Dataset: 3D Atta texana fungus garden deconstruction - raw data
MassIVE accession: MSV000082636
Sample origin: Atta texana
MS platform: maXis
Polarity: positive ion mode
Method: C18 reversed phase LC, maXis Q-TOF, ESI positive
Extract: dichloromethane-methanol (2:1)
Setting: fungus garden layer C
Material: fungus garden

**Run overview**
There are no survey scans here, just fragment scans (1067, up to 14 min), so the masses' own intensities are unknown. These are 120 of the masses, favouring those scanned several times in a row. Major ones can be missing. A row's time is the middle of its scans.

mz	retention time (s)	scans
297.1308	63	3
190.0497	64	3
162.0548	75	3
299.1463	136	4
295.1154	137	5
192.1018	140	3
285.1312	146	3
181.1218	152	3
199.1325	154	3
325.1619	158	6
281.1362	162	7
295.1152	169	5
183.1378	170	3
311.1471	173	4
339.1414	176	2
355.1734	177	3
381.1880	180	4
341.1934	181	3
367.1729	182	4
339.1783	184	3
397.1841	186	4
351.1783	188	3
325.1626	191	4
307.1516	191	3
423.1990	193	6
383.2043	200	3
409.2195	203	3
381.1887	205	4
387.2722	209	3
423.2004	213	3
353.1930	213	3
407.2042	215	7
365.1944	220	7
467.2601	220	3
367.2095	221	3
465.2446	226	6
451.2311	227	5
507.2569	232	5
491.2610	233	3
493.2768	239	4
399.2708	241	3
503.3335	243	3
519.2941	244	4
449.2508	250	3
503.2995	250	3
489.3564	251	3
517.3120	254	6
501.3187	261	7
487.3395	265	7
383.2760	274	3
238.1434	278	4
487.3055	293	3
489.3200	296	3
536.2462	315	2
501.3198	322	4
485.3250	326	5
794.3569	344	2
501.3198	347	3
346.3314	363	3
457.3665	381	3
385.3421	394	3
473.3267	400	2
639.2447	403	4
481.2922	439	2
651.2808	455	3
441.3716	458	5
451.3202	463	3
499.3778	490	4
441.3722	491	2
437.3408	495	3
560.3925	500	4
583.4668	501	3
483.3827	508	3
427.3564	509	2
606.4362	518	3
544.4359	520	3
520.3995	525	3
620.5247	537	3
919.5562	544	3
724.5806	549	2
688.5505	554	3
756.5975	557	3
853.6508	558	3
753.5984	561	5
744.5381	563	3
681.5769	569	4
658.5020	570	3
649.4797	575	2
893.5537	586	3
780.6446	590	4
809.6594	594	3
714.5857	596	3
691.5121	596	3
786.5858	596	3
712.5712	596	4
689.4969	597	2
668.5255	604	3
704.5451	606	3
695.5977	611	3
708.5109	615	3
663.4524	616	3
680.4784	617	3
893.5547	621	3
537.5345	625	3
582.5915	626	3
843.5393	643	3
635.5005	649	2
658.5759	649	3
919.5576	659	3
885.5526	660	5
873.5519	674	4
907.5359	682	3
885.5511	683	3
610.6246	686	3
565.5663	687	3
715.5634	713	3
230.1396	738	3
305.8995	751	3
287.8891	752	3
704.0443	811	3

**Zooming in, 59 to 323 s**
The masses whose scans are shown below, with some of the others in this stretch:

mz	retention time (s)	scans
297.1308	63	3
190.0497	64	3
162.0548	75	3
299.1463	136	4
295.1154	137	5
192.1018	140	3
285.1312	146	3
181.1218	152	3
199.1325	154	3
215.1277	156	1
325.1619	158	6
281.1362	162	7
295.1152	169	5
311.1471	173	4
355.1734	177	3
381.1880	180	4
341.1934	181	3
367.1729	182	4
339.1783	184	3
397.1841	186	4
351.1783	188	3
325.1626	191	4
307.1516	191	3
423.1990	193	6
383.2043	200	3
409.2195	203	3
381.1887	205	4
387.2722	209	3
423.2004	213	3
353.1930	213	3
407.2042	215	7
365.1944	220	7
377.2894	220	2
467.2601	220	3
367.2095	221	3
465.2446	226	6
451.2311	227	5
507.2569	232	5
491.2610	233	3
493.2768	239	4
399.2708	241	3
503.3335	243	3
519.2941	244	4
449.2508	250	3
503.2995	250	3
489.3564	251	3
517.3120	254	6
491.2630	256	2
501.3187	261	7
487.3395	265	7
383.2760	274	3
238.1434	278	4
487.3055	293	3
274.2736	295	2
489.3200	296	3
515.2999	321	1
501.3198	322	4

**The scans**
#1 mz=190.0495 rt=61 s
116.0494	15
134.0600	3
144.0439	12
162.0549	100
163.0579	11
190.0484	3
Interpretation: Ion formula C10H8NO3+; adduct and structure open. Class: Quinolines and derivatives.
Annotated peaks: 190.0484: C10H8NO3+ (precursor); 162.0549: C9H8NO2+ loss of CO; 144.0439: C9H6NO+ loss of CH2O2; 116.0494: C8H6N+ loss of C2H2O3

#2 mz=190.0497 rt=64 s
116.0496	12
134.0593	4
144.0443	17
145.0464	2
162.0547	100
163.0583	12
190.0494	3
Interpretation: Ion formula C10H8NO3+; adduct and structure open. Class: Quinolines and derivatives.
Annotated peaks: 190.0494: C10H8NO3+ (precursor); 162.0547: C9H8NO2+ loss of CO; 144.0443: C9H6NO+ loss of CH2O2; 134.0593: C8H8NO+ loss of C2O2; 116.0496: C8H6N+ loss of C2H2O3

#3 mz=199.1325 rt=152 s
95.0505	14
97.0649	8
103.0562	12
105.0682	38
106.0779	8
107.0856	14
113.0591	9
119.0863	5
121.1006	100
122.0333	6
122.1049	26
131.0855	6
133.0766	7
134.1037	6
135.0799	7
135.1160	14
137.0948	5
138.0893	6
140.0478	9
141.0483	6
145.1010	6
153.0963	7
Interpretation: Ion formula C11H19O3+; adduct and structure open.
Annotated peaks: 145.1010: C11H13+ loss of 3 H2O; 135.1160: C10H15+ loss of CH2O2 + H2O; 135.0799: C9H11O+; 131.0855: C10H11+; 121.1006: C9H13+ loss of C2H6O3; 119.0863: C9H11+; 113.0591: C6H9O2+ loss of C5H10O; 107.0856: C8H11+ loss of C3H8O3; 97.0649: C6H9O+

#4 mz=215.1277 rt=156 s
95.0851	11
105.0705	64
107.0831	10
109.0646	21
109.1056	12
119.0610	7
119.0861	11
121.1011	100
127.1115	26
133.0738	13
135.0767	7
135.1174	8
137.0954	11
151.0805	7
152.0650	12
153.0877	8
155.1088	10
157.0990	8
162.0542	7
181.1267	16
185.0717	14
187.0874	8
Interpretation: Ion formula C11H19O4+; adduct and structure open.
Annotated peaks: 137.0954: C9H13O+ loss of C2H6O3; 135.1174: C10H15+ loss of CH4O4; 127.1115: C8H15O+ loss of C3H4O3; 121.1011: C9H13+ loss of C2H6O4; 119.0861: C9H11+; 109.0646: C7H9O+; 105.0705: C8H9+; 95.0851: C7H11+

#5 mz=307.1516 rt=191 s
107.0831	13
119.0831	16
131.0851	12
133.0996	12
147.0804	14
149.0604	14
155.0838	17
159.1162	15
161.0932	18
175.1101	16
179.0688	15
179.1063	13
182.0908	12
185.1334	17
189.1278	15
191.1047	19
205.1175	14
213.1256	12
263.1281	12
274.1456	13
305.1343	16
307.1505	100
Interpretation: Ion C15H24NaO5+, likely [M+Na]+ of C15H24O5; structure open.
Annotated peaks: 307.1505: C15H24NaO5+ (precursor); 213.1256: C13H18NaO+ loss of C2H6O4; 191.1047: C10H16NaO2+; 189.1278: C13H17O+; 179.1063: C11H15O2+; 175.1101: C10H16NaO+; 161.0932: C9H14NaO+; 159.1162: C12H15+; 149.0604: C9H9O2+; 147.0804: C10H11O+; 131.0851: C10H11+
Structure candidates for C15H24O5 [M+Na]+, most likely first: Dihydroartemisinin, CC1CCC2C(C)C(O)OC3OC4(C)CCC1C32OO4: 12%; something else: 88%

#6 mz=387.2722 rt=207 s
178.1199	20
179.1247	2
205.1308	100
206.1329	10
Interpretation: Ion formula C20H36N4NaO2+; adduct and structure open.
Annotated peaks: 205.1308: C10H18N2NaO+; 178.1199: C9H17NNaO+

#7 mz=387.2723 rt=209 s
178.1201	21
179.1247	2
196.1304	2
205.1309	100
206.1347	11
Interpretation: Ion formula C20H36N4NaO2+; adduct and structure open.
Annotated peaks: 205.1309: C10H18N2NaO+; 178.1201: C9H17NNaO+

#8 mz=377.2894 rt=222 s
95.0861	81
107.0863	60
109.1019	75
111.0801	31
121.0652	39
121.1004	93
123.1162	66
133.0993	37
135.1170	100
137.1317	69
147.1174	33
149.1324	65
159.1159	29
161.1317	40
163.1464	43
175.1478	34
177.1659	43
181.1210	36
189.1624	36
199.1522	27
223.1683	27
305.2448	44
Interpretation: The ion is best explained as C20H41O6+.
Annotated peaks: 175.1478: C13H19+; 161.1317: C12H17+; 159.1159: C12H15+; 149.1324: C11H17+; 147.1174: C11H15+; 137.1317: C10H17+; 135.1170: C10H15+; 123.1162: C9H15+; 121.1004: C9H13+; 121.0652: C8H9O+; 111.0801: C7H11O+; 109.1019: C8H13+; 107.0863: C8H11+; 95.0861: C7H11+

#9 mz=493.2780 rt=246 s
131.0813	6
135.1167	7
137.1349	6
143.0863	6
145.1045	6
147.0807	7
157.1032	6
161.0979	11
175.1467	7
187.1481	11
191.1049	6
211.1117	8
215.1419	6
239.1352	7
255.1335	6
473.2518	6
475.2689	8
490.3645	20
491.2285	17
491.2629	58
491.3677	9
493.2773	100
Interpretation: Ion formula probably C25H42NaO8+. This scan alone may not settle the call.

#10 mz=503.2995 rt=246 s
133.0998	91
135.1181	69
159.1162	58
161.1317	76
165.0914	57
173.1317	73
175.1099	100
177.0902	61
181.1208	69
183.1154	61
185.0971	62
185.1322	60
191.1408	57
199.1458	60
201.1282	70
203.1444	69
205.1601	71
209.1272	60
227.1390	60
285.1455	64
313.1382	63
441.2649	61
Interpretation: Ion formula C29H43O7+; adduct and structure open. This scan alone may not settle the call.

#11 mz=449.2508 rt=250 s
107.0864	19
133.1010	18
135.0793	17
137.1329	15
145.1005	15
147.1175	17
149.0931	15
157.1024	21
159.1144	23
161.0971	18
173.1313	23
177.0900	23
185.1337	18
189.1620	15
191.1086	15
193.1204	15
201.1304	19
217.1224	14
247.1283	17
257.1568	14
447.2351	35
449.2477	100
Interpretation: Ion formula probably C23H38NaO7+. This scan alone may not settle the call.
Annotated peaks: 449.2477: C23H38NaO7+ (precursor); 217.1224: C14H17O2+; 193.1204: C10H18NaO2+; 177.0900: C11H13O2+; 173.1313: C13H17+; 149.0931: C8H14NaO+; 147.1175: C11H15+; 145.1005: C11H13+; 137.1329: C10H17+; 135.0793: C9H11O+; 133.1010: C10H13+

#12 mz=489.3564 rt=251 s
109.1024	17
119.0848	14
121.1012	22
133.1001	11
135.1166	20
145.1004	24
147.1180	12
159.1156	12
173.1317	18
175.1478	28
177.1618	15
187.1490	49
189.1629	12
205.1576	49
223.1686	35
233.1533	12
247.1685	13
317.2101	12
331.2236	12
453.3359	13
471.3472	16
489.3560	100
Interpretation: Ion formula C30H49O5+; adduct and structure open.
Annotated peaks: 489.3560: C30H49O5+ (precursor); 471.3472: C30H47O4+ loss of H2O; 453.3359: C30H45O3+ loss of 2 H2O; 317.2101: C20H29O3+; 247.1685: C16H23O2+; 233.1533: C15H21O2+; 223.1686: C14H23O2+; 205.1576: C14H21O+; 189.1629: C14H21+; 175.1478: C13H19+; 173.1317: C13H17+; 145.1004: C11H13+; 135.1166: C10H15+; 133.1001: C10H13+; 121.1012: C9H13+; 119.0848: C9H11+

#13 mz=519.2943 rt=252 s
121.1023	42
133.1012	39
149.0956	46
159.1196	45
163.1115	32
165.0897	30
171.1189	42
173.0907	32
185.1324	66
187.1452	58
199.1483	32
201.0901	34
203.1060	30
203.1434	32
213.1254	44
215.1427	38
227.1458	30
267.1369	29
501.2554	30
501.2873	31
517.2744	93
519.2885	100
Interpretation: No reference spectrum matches. No confident formula. By mass alone: 133.1012 C10H13+.

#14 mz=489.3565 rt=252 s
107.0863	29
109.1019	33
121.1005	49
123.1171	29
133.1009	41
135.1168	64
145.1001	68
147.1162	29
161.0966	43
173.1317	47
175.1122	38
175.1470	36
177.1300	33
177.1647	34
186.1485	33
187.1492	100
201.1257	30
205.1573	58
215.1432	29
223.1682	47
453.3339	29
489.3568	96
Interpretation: Ion formula probably C30H49O5+. This scan alone may not settle the call.
Annotated peaks: 489.3568: C30H49O5+ (precursor); 453.3339: C30H45O3+ loss of 2 H2O; 223.1682: C14H23O2+; 215.1432: C15H19O+; 175.1470: C13H19+; 175.1122: C12H15O+; 173.1317: C13H17+; 161.0966: C11H13O+; 147.1162: C11H15+; 145.1001: C11H13+; 135.1168: C10H15+; 133.1009: C10H13+; 123.1171: C9H15+; 121.1005: C9H13+; 109.1019: C8H13+; 107.0863: C8H11+

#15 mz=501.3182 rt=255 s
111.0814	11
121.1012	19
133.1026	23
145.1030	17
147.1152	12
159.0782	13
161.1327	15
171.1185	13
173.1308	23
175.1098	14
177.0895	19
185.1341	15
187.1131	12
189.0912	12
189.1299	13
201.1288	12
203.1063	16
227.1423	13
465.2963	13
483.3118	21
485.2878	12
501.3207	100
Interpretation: Ion formula probably C30H45O6+. This scan alone may not settle the call.

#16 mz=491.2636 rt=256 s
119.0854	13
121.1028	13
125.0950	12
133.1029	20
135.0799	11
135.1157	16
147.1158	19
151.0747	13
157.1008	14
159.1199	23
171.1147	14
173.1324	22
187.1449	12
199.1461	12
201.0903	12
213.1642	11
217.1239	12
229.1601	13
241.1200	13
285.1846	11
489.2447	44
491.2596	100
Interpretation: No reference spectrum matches. No confident formula. By mass alone: 173.1324 C13H17+, 157.1008 C12H13+, 119.0854 C9H11+.

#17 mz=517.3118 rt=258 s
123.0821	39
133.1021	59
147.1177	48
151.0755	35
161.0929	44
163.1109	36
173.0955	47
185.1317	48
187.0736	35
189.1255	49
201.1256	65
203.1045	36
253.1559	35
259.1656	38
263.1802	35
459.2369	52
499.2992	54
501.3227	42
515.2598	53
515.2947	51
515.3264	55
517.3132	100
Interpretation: Ion formula probably C28H46NaO7+. This scan alone may not settle the call.
Annotated peaks: 517.3132: C28H46NaO7+ (precursor); 459.2369: C24H36NaO7+ loss of C4H10; 263.1802: C20H23+; 259.1656: C15H24NaO2+; 253.1559: C16H22NaO+; 203.1045: C11H16NaO2+; 201.1256: C12H18NaO+; 189.1255: C11H18NaO+; 187.0736: C10H12NaO2+; 185.1317: C14H17+; 173.0955: C12H13O+; 163.1109: C11H15O+; 161.0929: C9H14NaO+; 151.0755: C9H11O2+

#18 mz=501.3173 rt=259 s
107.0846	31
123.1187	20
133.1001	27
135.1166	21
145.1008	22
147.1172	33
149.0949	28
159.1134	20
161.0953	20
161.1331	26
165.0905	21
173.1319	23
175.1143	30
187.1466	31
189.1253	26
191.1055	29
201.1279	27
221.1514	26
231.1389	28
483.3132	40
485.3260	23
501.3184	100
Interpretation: Ion formula C30H45O6+; adduct and structure open. This scan alone may not settle the call.

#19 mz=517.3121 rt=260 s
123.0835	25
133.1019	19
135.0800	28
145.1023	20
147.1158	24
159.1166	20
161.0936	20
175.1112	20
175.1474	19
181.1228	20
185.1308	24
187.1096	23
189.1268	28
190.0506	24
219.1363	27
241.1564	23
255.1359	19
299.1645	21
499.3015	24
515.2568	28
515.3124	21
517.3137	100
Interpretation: Ion formula probably C28H46NaO7+.
Annotated peaks: 517.3137: C28H46NaO7+ (precursor); 499.3015: C28H44NaO6+ loss of H2O; 255.1359: C15H20NaO2+; 241.1564: C15H22NaO+; 219.1363: C12H20NaO2+; 189.1268: C13H17O+; 187.1096: C11H16NaO+; 181.1228: C11H17O2+; 175.1474: C13H19+; 175.1112: C12H15O+; 161.0936: C9H14NaO+; 159.1166: C12H15+; 147.1158: C11H15+; 135.0800: C9H11O+; 133.1019: C10H13+

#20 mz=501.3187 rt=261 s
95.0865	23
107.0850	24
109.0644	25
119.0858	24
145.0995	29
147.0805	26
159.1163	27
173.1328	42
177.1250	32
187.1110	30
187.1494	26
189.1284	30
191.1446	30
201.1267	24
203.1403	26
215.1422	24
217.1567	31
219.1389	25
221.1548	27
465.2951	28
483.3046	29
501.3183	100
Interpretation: Ion formula probably C30H45O6+.
Annotated peaks: 501.3183: C30H45O6+ (precursor); 219.1389: C14H19O2+; 215.1422: C15H19O+; 201.1267: C14H17O+; 187.1110: C13H15O+; 173.1328: C13H17+; 159.1163: C12H15+; 147.0805: C10H11O+; 119.0858: C9H11+; 109.0644: C7H9O+; 107.0850: C8H11+

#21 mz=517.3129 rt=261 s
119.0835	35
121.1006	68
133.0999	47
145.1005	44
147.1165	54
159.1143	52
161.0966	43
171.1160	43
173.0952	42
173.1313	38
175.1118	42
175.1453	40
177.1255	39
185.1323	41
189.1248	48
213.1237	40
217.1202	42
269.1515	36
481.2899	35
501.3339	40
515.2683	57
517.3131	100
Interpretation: Ion formula probably C28H46NaO7+. This scan alone may not settle the call.
Annotated peaks: 517.3131: C28H46NaO7+ (precursor); 269.1515: C16H22NaO2+; 217.1202: C12H18NaO2+; 213.1237: C13H18NaO+; 189.1248: C11H18NaO+; 185.1323: C14H17+; 177.1255: C10H18NaO+; 175.1118: C12H15O+; 173.0952: C12H13O+; 171.1160: C13H15+; 161.0966: C11H13O+; 147.1165: C11H15+; 145.1005: C11H13+; 121.1006: C9H13+

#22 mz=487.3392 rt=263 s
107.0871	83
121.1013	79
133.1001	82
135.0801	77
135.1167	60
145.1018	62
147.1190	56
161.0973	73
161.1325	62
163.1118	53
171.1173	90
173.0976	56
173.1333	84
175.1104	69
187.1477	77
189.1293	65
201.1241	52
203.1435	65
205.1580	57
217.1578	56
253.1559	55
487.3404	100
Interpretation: Ion formula probably C30H47O5+.
Annotated peaks: 487.3404: C30H47O5+ (precursor); 217.1578: C15H21O+; 205.1580: C14H21O+; 203.1435: C14H19O+; 187.1477: C14H19+; 173.1333: C13H17+; 171.1173: C13H15+; 163.1118: C11H15O+; 161.1325: C12H17+; 145.1018: C11H13+; 135.1167: C10H15+; 135.0801: C9H11O+; 133.1001: C10H13+; 121.1013: C9H13+
Structure candidates for C30H46O5 [M+H]+, most likely first: 11-Anhydro-16-oxoalisol A, CC(CC(O)C(O)C(C)(C)O)C1=C2C=CC3C4(C)CCC(=O)C(C)(C)C4CCC3(C)C2(C)CC1=O: 21%; something else: 79%

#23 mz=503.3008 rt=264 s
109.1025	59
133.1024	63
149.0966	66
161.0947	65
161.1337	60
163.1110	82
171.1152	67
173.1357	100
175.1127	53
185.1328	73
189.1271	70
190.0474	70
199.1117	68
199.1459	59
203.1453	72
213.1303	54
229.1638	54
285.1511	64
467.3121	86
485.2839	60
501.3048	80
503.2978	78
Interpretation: Ion formula probably C29H43O7+.

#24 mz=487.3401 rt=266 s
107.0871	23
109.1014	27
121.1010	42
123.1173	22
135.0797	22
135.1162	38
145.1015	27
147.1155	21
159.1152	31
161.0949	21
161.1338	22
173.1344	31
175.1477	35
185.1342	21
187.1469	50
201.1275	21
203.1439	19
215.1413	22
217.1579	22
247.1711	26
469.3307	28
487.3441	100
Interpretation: Ion formula C30H47O5+; adduct and structure open.

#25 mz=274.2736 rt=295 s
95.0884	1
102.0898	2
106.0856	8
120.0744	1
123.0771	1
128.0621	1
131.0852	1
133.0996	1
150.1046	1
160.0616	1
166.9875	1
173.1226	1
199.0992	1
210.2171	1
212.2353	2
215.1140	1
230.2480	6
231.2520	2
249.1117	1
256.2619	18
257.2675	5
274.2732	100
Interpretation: Ion formula C16H36NO2+; adduct and structure open. Class: Fatty Acyls.
Annotated peaks: 274.2732: C16H36NO2+ (precursor); 256.2619: C16H34NO+ loss of H2O; 230.2480: C14H32NO+ loss of C2H4O

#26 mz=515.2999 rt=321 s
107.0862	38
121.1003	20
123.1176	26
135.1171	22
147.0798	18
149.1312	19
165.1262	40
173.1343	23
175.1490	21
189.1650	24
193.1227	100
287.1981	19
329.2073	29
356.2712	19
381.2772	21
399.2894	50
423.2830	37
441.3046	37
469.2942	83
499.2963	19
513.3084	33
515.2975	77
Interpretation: Ion formula C30H43O7+; adduct and structure open.
Annotated peaks: 515.2975: C30H43O7+ (precursor); 469.2942: C29H41O5+ loss of CH2O2; 399.2894: C26H39O3+; 381.2772: C26H37O2+; 356.2712: C24H36O2+•; 193.1227: C12H17O2+; 147.0798: C10H11O+; 135.1171: C10H15+; 123.1176: C9H15+; 121.1003: C9H13+; 107.0862: C8H11+

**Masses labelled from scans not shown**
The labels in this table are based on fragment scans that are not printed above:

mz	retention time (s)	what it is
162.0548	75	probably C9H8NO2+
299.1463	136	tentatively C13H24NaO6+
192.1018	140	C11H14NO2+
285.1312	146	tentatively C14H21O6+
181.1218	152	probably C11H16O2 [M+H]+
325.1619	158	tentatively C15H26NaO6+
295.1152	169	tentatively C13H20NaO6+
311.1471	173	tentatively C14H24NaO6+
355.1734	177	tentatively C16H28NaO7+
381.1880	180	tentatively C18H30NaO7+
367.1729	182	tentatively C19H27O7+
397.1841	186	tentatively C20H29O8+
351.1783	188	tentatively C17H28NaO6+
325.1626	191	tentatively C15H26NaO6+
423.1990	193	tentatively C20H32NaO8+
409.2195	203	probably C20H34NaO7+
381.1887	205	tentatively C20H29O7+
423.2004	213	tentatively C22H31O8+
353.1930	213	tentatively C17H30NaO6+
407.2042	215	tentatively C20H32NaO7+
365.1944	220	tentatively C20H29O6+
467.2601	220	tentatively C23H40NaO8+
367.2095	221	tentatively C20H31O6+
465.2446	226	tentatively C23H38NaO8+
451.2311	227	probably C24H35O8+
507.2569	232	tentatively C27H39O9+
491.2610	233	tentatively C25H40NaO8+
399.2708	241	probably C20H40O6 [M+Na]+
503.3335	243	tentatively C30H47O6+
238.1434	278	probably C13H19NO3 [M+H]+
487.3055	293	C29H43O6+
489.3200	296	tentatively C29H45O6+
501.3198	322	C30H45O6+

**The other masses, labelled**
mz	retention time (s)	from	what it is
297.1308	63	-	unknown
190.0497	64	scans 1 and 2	C10H8NO3+
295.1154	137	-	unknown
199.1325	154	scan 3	C11H19O3+
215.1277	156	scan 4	C11H19O4+
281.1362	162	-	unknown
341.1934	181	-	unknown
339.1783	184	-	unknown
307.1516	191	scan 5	probably C15H24O5 [M+Na]+
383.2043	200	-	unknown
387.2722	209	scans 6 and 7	C20H36N4NaO2+
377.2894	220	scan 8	C20H41O6+
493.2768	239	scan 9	tentatively C25H42NaO8+
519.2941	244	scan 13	unknown
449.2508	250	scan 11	tentatively C23H38NaO7+
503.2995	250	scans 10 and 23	probably C29H43O7+
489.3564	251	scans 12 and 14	C30H49O5+
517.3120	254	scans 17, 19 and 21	tentatively C28H46NaO7+
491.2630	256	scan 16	unknown
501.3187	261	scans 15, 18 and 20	tentatively C30H45O6+
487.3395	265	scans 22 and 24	tentatively C30H47O5+
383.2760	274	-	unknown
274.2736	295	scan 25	C16H36NO2+
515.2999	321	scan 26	C30H43O7+